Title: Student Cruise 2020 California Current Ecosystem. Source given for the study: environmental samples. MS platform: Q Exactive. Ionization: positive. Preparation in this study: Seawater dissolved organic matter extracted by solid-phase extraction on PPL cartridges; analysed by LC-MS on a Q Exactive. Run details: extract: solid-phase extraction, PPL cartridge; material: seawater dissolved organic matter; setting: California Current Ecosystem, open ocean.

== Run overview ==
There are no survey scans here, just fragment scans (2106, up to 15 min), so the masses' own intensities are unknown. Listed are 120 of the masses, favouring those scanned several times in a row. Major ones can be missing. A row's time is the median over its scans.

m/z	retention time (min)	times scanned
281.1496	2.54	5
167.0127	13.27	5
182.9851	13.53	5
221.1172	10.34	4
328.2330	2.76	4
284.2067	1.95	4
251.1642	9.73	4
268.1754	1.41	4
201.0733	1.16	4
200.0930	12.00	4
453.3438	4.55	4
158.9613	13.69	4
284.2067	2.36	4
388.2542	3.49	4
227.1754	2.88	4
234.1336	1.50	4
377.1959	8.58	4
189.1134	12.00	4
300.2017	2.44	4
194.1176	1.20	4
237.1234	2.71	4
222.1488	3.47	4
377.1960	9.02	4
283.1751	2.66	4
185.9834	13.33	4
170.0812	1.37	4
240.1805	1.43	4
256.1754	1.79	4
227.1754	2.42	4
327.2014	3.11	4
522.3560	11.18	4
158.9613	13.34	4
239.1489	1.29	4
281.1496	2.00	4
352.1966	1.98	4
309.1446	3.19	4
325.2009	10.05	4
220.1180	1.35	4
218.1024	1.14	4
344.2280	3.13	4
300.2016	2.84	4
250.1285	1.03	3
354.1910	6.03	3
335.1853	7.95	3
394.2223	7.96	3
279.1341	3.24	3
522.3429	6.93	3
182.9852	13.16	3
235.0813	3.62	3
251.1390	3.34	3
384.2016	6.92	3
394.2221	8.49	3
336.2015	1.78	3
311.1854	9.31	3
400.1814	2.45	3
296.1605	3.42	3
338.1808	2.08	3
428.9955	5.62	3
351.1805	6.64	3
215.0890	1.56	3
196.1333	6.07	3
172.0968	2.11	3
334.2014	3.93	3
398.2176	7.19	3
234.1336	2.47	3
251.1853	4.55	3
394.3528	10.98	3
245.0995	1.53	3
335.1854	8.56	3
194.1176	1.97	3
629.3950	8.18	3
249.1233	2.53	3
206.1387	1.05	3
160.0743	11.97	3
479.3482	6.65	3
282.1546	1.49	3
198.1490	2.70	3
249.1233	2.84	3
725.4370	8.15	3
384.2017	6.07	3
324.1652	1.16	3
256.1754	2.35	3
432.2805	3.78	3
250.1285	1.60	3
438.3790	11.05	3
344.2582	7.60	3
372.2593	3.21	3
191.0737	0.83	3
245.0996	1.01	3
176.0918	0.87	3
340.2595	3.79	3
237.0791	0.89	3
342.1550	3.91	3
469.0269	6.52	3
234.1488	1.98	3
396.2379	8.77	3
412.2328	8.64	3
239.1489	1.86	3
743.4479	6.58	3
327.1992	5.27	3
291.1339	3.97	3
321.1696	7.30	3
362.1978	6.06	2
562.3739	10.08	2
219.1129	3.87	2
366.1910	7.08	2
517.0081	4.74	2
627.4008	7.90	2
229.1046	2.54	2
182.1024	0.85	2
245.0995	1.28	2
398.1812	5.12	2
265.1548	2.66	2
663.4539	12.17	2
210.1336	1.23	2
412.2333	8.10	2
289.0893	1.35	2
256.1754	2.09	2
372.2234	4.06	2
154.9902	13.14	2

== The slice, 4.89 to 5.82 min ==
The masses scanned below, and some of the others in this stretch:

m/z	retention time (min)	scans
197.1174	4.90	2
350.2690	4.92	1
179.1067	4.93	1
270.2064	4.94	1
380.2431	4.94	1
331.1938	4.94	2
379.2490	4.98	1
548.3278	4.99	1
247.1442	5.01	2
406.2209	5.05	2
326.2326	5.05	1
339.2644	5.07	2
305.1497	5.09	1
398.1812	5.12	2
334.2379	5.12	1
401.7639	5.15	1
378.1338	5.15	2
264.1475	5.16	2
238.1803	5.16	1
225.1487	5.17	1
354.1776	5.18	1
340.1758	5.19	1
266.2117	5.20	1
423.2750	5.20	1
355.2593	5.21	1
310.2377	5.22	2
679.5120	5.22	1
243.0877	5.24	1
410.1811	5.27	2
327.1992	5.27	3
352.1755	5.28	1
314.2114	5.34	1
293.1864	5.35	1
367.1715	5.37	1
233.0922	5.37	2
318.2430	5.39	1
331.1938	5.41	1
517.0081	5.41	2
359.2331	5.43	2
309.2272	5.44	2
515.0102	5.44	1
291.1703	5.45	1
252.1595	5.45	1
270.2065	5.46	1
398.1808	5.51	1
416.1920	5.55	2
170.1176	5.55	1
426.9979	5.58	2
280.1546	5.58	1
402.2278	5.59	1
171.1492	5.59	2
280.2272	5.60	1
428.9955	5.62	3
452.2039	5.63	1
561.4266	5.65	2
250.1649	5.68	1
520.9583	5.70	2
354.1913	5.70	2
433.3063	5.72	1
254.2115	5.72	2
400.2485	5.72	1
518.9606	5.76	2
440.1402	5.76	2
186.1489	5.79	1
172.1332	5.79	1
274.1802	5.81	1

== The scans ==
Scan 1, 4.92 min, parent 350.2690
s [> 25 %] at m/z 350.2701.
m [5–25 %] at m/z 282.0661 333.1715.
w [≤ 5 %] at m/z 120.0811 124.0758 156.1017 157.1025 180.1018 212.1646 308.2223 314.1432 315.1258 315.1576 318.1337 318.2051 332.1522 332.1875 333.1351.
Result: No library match. No formula scored well. Losses from the precursor: C3H6 to 308.2223. Low-mass fragments fit 124.0758 C7H10NO+, 120.0811 C8H10N+. Commonly read as 120.0811 (phenylalanine immonium), though other structures fit.

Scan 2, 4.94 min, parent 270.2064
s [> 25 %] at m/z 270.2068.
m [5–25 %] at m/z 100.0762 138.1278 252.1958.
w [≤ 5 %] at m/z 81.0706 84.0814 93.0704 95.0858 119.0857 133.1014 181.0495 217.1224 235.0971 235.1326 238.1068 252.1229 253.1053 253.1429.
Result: The ion is C15H28NO3+. Confidence 0.91.
Peak assignments:
  81.0706: C6H9+
  84.0814: C5H10N+
  93.0704: C7H9+
  95.0858: C7H11+
  100.0762: C5H10NO+
  119.0857: C9H11+
  138.1278: C9H16N+
  252.1958: C15H26NO2+ loss of H2O
  270.2068: precursor

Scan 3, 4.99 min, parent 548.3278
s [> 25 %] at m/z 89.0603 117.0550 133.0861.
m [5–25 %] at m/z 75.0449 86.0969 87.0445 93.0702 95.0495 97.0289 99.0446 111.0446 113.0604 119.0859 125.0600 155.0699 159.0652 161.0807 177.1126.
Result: Ion C23H50NO13+, likely [M+NH4]+ of C23H46O13; structure open. Confidence 0.94.
Candidates for C23H46O13 [M+NH4]+, with the chance of each:
  COC(=O)COCCOCCOCCOCCOCCOCCOCCOCCOCCOCCO 0.26
  O=C(O)CCOCCOCCOCCOCCOCCOCCOCCOCCOCCOCCO 0.20
  none of these 0.54
Peak assignments:
  75.0449: C3H7O2+
  87.0445: C4H7O2+
  89.0603: C4H9O2+
  93.0702: C7H9+
  95.0495: C6H7O+
  97.0289: C5H5O2+
  99.0446: C5H7O2+
  111.0446: C6H7O2+
  113.0604: C6H9O2+
  117.0550: C5H9O3+
  119.0859: C9H11+
  125.0600: C7H9O2+
  155.0699: C8H11O3+
  159.0652: C7H11O4+
  161.0807: C7H13O4+
  177.1126: C8H17O4+

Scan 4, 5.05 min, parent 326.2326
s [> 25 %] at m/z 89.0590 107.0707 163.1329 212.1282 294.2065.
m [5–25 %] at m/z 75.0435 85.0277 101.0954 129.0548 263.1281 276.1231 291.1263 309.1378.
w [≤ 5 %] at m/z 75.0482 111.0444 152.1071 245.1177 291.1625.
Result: The ion is C18H32NO4+. Confidence 0.99.
Peak assignments:
  75.0435: C3H7O2+
  85.0277: C4H5O2+
  101.0954: C6H13O+
  107.0707: C4H11O3+
  129.0548: C6H9O3+
  152.1071: C9H14NO+
  163.1329: C8H19O3+
  212.1282: C11H18NO3+
  294.2065: C17H28NO3+ loss of CH4O

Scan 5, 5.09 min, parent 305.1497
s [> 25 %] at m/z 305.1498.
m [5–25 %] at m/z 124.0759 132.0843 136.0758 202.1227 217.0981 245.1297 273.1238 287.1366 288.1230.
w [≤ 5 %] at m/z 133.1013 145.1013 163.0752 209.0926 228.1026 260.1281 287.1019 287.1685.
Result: Ion C16H21N2O4+, likely [M+H]+ of C16H20N2O4; structure open. Confidence 0.84.
Peak assignments:
  124.0759: C7H10NO+
  136.0758: C8H10NO+
  145.1013: C11H13+
  163.0752: C10H11O2+
  202.1227: C13H16NO+
  209.0926: C10H13N2O3+ loss of C6H8O
  217.0981: C12H13N2O2+ loss of C4H8O2
  228.1026: C14H14NO2+ loss of C2H7NO2
  245.1297: C14H17N2O2+ loss of C2H4O2
  260.1281: C15H18NO3+ loss of CH3NO
  273.1238: C15H17N2O3+ loss of CH4O
  288.1230: C16H18NO4+ loss of NH3
  305.1498: precursor

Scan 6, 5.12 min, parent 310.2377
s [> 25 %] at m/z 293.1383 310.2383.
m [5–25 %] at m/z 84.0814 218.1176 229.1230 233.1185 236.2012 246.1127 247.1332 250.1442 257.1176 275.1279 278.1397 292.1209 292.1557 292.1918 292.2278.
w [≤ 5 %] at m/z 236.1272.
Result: The ion is C18H32NO3+. Another ion of the same compound would help confirm this.

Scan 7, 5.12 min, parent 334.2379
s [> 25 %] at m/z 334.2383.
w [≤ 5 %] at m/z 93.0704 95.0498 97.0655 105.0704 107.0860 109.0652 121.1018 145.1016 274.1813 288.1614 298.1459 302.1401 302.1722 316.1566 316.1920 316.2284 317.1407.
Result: Best ion formula, uncertain: C20H32NO3+. Confidence 0.87.
Peak assignments:
  93.0704: C7H9+
  95.0498: C6H7O+
  97.0655: C6H9O+
  105.0704: C8H9+
  107.0860: C8H11+
  109.0652: C7H9O+
  121.1018: C9H13+
  145.1016: C11H13+
  274.1813: C17H24NO2+ loss of C3H8O
  316.2284: C20H30NO2+ loss of H2O
  334.2383: precursor

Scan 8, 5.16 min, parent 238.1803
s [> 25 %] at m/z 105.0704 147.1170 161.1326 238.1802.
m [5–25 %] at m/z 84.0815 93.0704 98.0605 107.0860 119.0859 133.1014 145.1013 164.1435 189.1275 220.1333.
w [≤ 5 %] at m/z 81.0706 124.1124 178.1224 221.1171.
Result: The ion is C14H24NO2+. Confidence 0.99.
Peak assignments:
  81.0706: C6H9+
  84.0815: C5H10N+
  93.0704: C7H9+
  98.0605: C5H8NO+
  105.0704: C8H9+
  107.0860: C8H11+
  119.0859: C9H11+
  124.1124: C8H14N+
  145.1013: C11H13+
  147.1170: C11H15+ loss of C3H9NO2
  161.1326: C12H17+ loss of C2H7NO2
  164.1435: C11H18N+ loss of C3H6O2
  178.1224: C11H16NO+ loss of C3H8O
  189.1275: C13H17O+
  238.1802: precursor

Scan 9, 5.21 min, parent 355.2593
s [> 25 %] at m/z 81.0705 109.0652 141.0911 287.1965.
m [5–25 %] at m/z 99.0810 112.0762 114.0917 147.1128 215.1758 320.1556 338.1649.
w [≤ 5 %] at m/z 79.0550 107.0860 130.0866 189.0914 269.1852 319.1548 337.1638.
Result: Ion C19H35N2O4+, likely [M+H]+ of C19H34N2O4; structure open. Confidence 0.95.
Peak assignments:
  79.0550: C6H7+
  81.0705: C6H9+
  99.0810: C6H11O+
  109.0652: C7H9O+
  112.0762: C6H10NO+
  114.0917: C6H12NO+
  141.0911: C8H13O2+
  147.1128: C6H15N2O2+
  215.1758: C11H23N2O2+
  287.1965: C14H27N2O4+ loss of C5H8

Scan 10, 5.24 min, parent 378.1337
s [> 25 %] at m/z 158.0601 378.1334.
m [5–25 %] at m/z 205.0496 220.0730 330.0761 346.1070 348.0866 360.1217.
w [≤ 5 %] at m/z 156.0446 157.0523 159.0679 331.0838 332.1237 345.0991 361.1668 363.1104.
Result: The ion is C22H20NO5+. Confidence 0.96.
Peak assignments:
  158.0601: C10H8NO+
  205.0496: C11H9O4+
  220.0730: C12H12O4+•
  330.0761: C20H12NO4+
  348.0866: C20H14NO5+ loss of C2H6
  378.1334: precursor

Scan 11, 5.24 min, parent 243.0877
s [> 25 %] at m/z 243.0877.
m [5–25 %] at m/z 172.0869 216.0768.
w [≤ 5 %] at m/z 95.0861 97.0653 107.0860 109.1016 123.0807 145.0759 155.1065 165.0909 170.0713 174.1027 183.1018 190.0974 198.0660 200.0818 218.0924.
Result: [M+H]+, C12H10N4O2, Cc1cc2nc3nc(O)nc(O)c3nc2cc1C, lumichrome [level 2].
Peak assignments:
  172.0869: C10H10N3+ loss of C2HNO2
  198.0660: C11H8N3O+ loss of CH3NO
  200.0818: C11H10N3O+ loss of HNCO
  216.0768: C11H10N3O2+ loss of HCN
  243.0877: precursor

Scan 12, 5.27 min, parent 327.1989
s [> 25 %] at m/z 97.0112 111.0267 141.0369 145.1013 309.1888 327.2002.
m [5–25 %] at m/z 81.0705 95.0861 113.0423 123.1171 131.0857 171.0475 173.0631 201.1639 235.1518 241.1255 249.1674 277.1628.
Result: The ion is C18H31O3S+. Confidence 0.95.
Peak assignments:
  81.0705: C6H9+
  95.0861: C7H11+
  97.0112: C5H5S+
  111.0267: C6H7S+
  113.0423: C6H9S+
  123.1171: C9H15+
  131.0857: C10H11+
  141.0369: C7H9OS+
  145.1013: C11H13+
  171.0475: C8H11O2S+
  173.0631: C8H13O2S+
  201.1639: C15H21+
  235.1518: C15H23S+ loss of C3H8O3
  241.1255: C13H21O2S+ loss of C5H10O
  249.1674: C16H25S+ loss of C2H6O3
  277.1628: C17H25OS+
  309.1888: C18H29O2S+ loss of H2O
  327.2002: precursor

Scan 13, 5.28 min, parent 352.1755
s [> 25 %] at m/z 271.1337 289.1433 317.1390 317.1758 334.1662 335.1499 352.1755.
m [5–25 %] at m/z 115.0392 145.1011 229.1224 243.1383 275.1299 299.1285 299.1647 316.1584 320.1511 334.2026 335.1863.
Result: The ion is C18H26NO6+. Confidence 1.00.
Peak assignments:
  115.0392: C5H7O3+
  145.1011: C11H13+
  229.1224: C15H17O2+
  243.1383: C16H19O2+
  271.1337: C17H19O3+
  289.1433: C17H21O4+ loss of CH5NO2
  299.1285: C18H19O4+ loss of 2 H2O + NH3
  317.1390: C18H21O5+ loss of H2O + NH3
  320.1511: C17H22NO5+ loss of CH4O
  334.1662: C18H24NO5+ loss of H2O
  335.1499: C18H23O6+ loss of NH3
  352.1755: precursor

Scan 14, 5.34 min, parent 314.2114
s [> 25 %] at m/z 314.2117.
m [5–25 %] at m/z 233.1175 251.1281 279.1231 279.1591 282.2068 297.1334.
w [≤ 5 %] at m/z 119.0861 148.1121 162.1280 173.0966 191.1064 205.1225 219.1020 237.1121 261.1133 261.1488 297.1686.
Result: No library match. No formula scored well. Low-mass fragments fit 162.1280 C11H16N+, 148.1121 C10H14N+, 119.0861 C9H11+.

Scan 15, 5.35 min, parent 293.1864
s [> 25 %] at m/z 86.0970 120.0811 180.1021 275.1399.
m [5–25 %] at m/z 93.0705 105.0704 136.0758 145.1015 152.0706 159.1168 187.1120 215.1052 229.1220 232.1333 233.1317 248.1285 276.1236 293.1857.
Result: [M+H]+ of C16H24N2O3; a weak lead is COC(=O)C(Cc1ccccc1)NC(=O)C(N)CC(C)C or something close to it. Confidence 0.51.
Candidates for C16H24N2O3 [M+H]+, with the chance of each:
  COC(=O)C(Cc1ccccc1)NC(=O)C(N)CC(C)C 0.39
  none of these 0.61
Peak assignments:
  86.0970: C5H12N+
  93.0705: C7H9+
  105.0704: C8H9+
  120.0811: C8H10N+
  136.0758: C8H10NO+
  145.1015: C11H13+
  152.0706: C8H10NO2+
  159.1168: C12H15+
  180.1021: C10H14NO2+
  187.1120: C13H15O+
  229.1220: C15H17O2+
  232.1333: C14H18NO2+ loss of C2H7NO
  248.1285: C14H18NO3+ loss of C2H7N
  293.1857: precursor

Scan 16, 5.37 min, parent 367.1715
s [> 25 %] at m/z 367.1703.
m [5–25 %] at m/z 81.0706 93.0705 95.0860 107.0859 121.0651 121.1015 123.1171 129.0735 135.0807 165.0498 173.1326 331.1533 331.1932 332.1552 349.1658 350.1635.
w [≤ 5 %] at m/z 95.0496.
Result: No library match. No formula scored well. Low-mass fragments fit 173.1326 C13H17+, 135.0807 C9H11O+, 123.1171 C9H15+, 121.1015 C9H13+, 121.0651 C8H9O+, 107.0859 C8H11+, 95.0860 C7H11+, 95.0496 C6H7O+, 93.0705 C7H9+, 81.0706 C6H9+.

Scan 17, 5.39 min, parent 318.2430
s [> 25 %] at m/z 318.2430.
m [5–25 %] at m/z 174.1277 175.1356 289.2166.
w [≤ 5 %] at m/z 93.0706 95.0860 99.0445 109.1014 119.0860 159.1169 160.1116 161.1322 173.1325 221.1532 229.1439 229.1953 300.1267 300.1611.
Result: The ion is C20H32NO2+. Confidence 0.96.
Peak assignments:
  93.0706: C7H9+
  95.0860: C7H11+
  99.0445: C5H7O2+
  109.1014: C8H13+
  119.0860: C9H11+
  159.1169: C12H15+
  160.1116: C11H14N+
  161.1322: C12H17+
  173.1325: C13H17+
  174.1277: C12H16N+
  175.1356: C12H17N+•
  229.1953: C17H25+ loss of C3H7NO2
  289.2166: C19H29O2+ loss of CH3N
  318.2430: precursor

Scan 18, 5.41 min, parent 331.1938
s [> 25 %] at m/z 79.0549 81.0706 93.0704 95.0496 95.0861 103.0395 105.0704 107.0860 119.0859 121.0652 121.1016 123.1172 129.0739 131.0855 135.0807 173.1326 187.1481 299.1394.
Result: Formula only (level 4): ion C17H31O4S+; adduct uncertain.
Peak assignments:
  79.0549: C6H7+
  81.0706: C6H9+
  93.0704: C7H9+
  95.0496: C6H7O+
  95.0861: C7H11+
  103.0395: C4H7O3+
  105.0704: C8H9+
  107.0860: C8H11+
  119.0859: C9H11+
  121.0652: C8H9O+
  121.1016: C9H13+
  123.1172: C9H15+
  129.0739: C7H13S+
  131.0855: C10H11+
  135.0807: C9H11O+
  173.1326: C13H17+
  187.1481: C14H19+

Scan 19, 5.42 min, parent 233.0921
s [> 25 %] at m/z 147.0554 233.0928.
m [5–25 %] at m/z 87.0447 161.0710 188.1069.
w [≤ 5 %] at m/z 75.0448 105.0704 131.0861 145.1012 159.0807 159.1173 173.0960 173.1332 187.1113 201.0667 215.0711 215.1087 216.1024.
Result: Ion C12H13N2O3+, likely [M+H]+ of C12H12N2O3; structure open. Confidence 0.92.
Candidates for C12H12N2O3 [M+H]+, with the chance of each:
  methyl 3-(4-oxoquinazolin-3-yl)propanoate, COC(=O)CCn1cnc2ccccc2c1=O 0.23
  none of these 0.77
Peak assignments:
  75.0448: C3H7O2+
  87.0447: C4H7O2+
  105.0704: C8H9+
  131.0861: C10H11+
  145.1012: C11H13+ loss of CN2O3
  147.0554: C8H7N2O+ loss of C4H6O2
  159.0807: C11H11O+ loss of CH2N2O2
  161.0710: C9H9N2O+ loss of C3H4O2
  201.0667: C11H9N2O2+ loss of CH4O
  233.0928: precursor

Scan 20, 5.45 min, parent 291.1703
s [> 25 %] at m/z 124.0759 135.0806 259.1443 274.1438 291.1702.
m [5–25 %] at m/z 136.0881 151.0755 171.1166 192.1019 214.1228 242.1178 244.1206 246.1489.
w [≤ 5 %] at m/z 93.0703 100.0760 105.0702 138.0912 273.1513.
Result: Best ion formula, uncertain: C16H23N2O3+. Confidence 0.86.
Peak assignments:
  100.0760: C5H10NO+
  105.0702: C8H9+
  124.0759: C7H10NO+
  135.0806: C9H11O+
  136.0881: C9H12O+•
  151.0755: C9H11O2+
  171.1166: C13H15+
  192.1019: C11H14NO2+ loss of C5H9NO
  214.1228: C14H16NO+ loss of C2H7NO2
  242.1178: C15H16NO2+
  244.1206: C14H16N2O2+•
  246.1489: C15H20NO2+ loss of CH3NO
  259.1443: C15H19N2O2+ loss of CH4O
  274.1438: C16H20NO3+ loss of NH3
  291.1702: precursor

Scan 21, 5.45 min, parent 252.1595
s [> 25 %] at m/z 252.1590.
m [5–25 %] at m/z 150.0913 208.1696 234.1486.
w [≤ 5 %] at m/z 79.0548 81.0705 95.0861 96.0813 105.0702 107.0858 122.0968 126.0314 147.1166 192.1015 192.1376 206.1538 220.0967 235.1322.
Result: The ion is C14H22NO3+. Confidence 0.98.
Peak assignments:
  79.0548: C6H7+
  81.0705: C6H9+
  95.0861: C7H11+
  96.0813: C6H10N+
  105.0702: C8H9+
  107.0858: C8H11+
  122.0968: C8H12N+
  126.0314: C6H6O3+•
  147.1166: C11H15+
  150.0913: C9H12NO+
  192.1015: C11H14NO2+ loss of C3H8O
  206.1538: C13H20NO+ loss of CH2O2
  208.1696: C13H22NO+ loss of CO2
  234.1486: C14H20NO2+ loss of H2O
  252.1590: precursor

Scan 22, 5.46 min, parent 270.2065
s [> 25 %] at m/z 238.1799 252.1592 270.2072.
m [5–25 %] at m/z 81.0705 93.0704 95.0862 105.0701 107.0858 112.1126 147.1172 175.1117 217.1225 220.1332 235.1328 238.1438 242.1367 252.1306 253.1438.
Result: Best ion formula, uncertain: C15H28NO3+.

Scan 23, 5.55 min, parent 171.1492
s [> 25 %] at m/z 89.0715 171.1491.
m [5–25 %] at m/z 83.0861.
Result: Ion C9H19N2O+, likely [M+H]+ of C9H18N2O; structure open. Confidence 0.94.
Candidates for C9H18N2O [M+H]+, with the chance of each:
  2-amino-N-cyclohexylpropanamide, CC(N)C(=O)NC1CCCCC1 0.08
  2-(methylamino)-N-(1-methylcyclopentyl)acetamide, CNCC(=O)NC1(C)CCCC1 0.04
  1-Cyclohexyl-3-ethylurea, CCNC(=O)NC1CCCCC1 0.04
  none of these 0.84
Peak assignments:
  83.0861: C6H11+ loss of C3H8N2O
  89.0715: C3H9N2O+ loss of C6H10
  171.1491: precursor

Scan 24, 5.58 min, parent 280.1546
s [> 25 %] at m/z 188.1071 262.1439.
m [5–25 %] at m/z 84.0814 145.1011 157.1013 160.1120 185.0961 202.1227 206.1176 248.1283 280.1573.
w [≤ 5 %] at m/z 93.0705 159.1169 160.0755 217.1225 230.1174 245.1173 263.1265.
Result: The ion is C15H22NO4+. Confidence 1.00.
Peak assignments:
  84.0814: C5H10N+
  145.1011: C11H13+
  157.1013: C12H13+
  159.1169: C12H15+
  160.1120: C11H14N+
  185.0961: C13H13O+
  188.1071: C12H14NO+ loss of C3H8O3
  202.1227: C13H16NO+ loss of C2H6O3
  206.1176: C12H16NO2+ loss of C3H6O2
  217.1225: C14H17O2+ loss of CH5NO2
  230.1174: C14H16NO2+
  248.1283: C14H18NO3+ loss of CH4O
  262.1439: C15H20NO3+ loss of H2O
  280.1573: precursor

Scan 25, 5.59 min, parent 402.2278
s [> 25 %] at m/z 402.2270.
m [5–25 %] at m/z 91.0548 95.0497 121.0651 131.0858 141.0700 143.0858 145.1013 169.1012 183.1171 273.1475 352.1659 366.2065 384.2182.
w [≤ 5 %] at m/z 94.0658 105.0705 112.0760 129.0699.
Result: The ion is C23H32NO5+. Confidence 1.00.
Peak assignments:
  91.0548: C7H7+
  94.0658: C6H8N+
  95.0497: C6H7O+
  105.0705: C8H9+
  112.0760: C6H10NO+
  121.0651: C8H9O+
  129.0699: C10H9+
  131.0858: C10H11+
  141.0700: C11H9+
  143.0858: C11H11+
  145.1013: C11H13+
  169.1012: C13H13+
  183.1171: C14H15+
  366.2065: C23H28NO3+ loss of 2 H2O
  384.2182: C23H30NO4+ loss of H2O
  402.2270: precursor

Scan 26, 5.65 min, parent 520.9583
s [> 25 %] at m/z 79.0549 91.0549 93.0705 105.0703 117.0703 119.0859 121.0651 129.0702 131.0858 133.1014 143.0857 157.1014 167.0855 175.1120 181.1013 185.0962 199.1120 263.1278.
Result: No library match. No formula scored well. Low-mass fragments fit 157.1014 C12H13+, 143.0857 C11H11+, 131.0858 C10H11+, 129.0702 C10H9+, 121.0651 C8H9O+, 119.0859 C9H11+, 117.0703 C9H9+, 105.0703 C8H9+, 93.0705 C7H9+, 91.0549 C7H7+. Commonly read as 91.0549 (benzyl or tropylium), though other structures fit.

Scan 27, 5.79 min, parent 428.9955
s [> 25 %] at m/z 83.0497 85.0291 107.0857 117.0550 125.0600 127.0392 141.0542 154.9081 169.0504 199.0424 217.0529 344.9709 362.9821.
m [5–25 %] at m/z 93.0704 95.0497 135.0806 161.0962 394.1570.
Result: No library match. No formula scored well. Low-mass fragments fit 169.0504 C8H9O4+, 161.0962 C11H13O+, 135.0806 C9H11O+, 127.0392 C6H7O3+, 125.0600 C7H9O2+, 117.0550 C5H9O3+, 107.0857 C8H11+, 95.0497 C6H7O+, 93.0704 C7H9+, 85.0291 C4H5O2+, 83.0497 C5H7O+.

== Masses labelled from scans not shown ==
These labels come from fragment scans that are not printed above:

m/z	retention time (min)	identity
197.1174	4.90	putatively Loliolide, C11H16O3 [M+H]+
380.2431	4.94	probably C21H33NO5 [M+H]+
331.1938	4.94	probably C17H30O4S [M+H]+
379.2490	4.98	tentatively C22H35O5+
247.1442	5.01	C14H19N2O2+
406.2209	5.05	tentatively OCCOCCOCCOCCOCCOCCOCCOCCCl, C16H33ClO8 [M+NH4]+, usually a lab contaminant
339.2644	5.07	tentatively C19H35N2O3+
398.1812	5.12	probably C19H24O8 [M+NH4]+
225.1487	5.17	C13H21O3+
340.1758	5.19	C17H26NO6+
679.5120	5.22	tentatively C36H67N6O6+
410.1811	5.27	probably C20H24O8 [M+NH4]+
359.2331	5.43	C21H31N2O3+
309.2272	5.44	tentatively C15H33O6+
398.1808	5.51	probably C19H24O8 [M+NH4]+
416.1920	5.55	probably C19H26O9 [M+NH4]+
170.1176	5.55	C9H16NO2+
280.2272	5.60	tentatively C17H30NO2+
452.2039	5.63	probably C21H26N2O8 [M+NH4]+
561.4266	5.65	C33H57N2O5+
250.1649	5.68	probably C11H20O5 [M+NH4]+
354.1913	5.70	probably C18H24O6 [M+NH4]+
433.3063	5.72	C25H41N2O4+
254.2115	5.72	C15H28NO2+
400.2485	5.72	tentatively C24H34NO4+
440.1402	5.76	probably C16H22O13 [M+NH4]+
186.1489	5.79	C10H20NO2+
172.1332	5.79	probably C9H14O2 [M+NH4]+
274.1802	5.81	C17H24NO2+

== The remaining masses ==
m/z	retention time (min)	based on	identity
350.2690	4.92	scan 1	no label
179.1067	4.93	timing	probably [M+H-H2O]+ of the molecule that gives 197.1174 (putatively Loliolide)
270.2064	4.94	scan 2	C15H28NO3+
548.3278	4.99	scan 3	probably C23H46O13 [M+NH4]+, in a PEG-type series, so probably a contaminant
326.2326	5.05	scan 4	C18H32NO4+
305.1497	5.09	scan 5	probably C16H20N2O4 [M+H]+
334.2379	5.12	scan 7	tentatively C20H32NO3+
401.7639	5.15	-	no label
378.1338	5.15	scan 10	C22H20NO5+
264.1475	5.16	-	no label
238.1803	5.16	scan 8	C14H24NO2+
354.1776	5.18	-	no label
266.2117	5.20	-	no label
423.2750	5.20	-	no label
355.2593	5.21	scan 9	probably C19H34N2O4 [M+H]+
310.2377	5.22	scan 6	probably C18H32NO3+
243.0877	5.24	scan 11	putatively lumichrome, C12H10N4O2 [M+H]+
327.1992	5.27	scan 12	C18H31O3S+
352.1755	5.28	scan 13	C18H26NO6+
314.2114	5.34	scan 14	no label
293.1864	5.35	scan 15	tentatively COC(=O)C(Cc1ccccc1)NC(=O)C(N)CC(C)C or an isomer, C16H24N2O3 [M+H]+
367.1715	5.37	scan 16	no label
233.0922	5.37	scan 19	probably C12H12N2O3 [M+H]+
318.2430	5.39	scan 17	C20H32NO2+
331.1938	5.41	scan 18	C17H31O4S+
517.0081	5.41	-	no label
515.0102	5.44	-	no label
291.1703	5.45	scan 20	tentatively C16H23N2O3+
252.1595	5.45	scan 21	C14H22NO3+
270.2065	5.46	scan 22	tentatively C15H28NO3+
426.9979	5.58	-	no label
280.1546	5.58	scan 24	C15H22NO4+
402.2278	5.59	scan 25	C23H32NO5+
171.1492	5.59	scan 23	probably C9H18N2O [M+H]+
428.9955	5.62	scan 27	no label
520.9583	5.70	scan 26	no label
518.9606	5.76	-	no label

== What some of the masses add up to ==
- At 4.90 min, 2 masses probably come from one molecule, putatively Loliolide (C11H16O3): 197.1174 [M+H]+ and 179.1067 [M+H-H2O]+.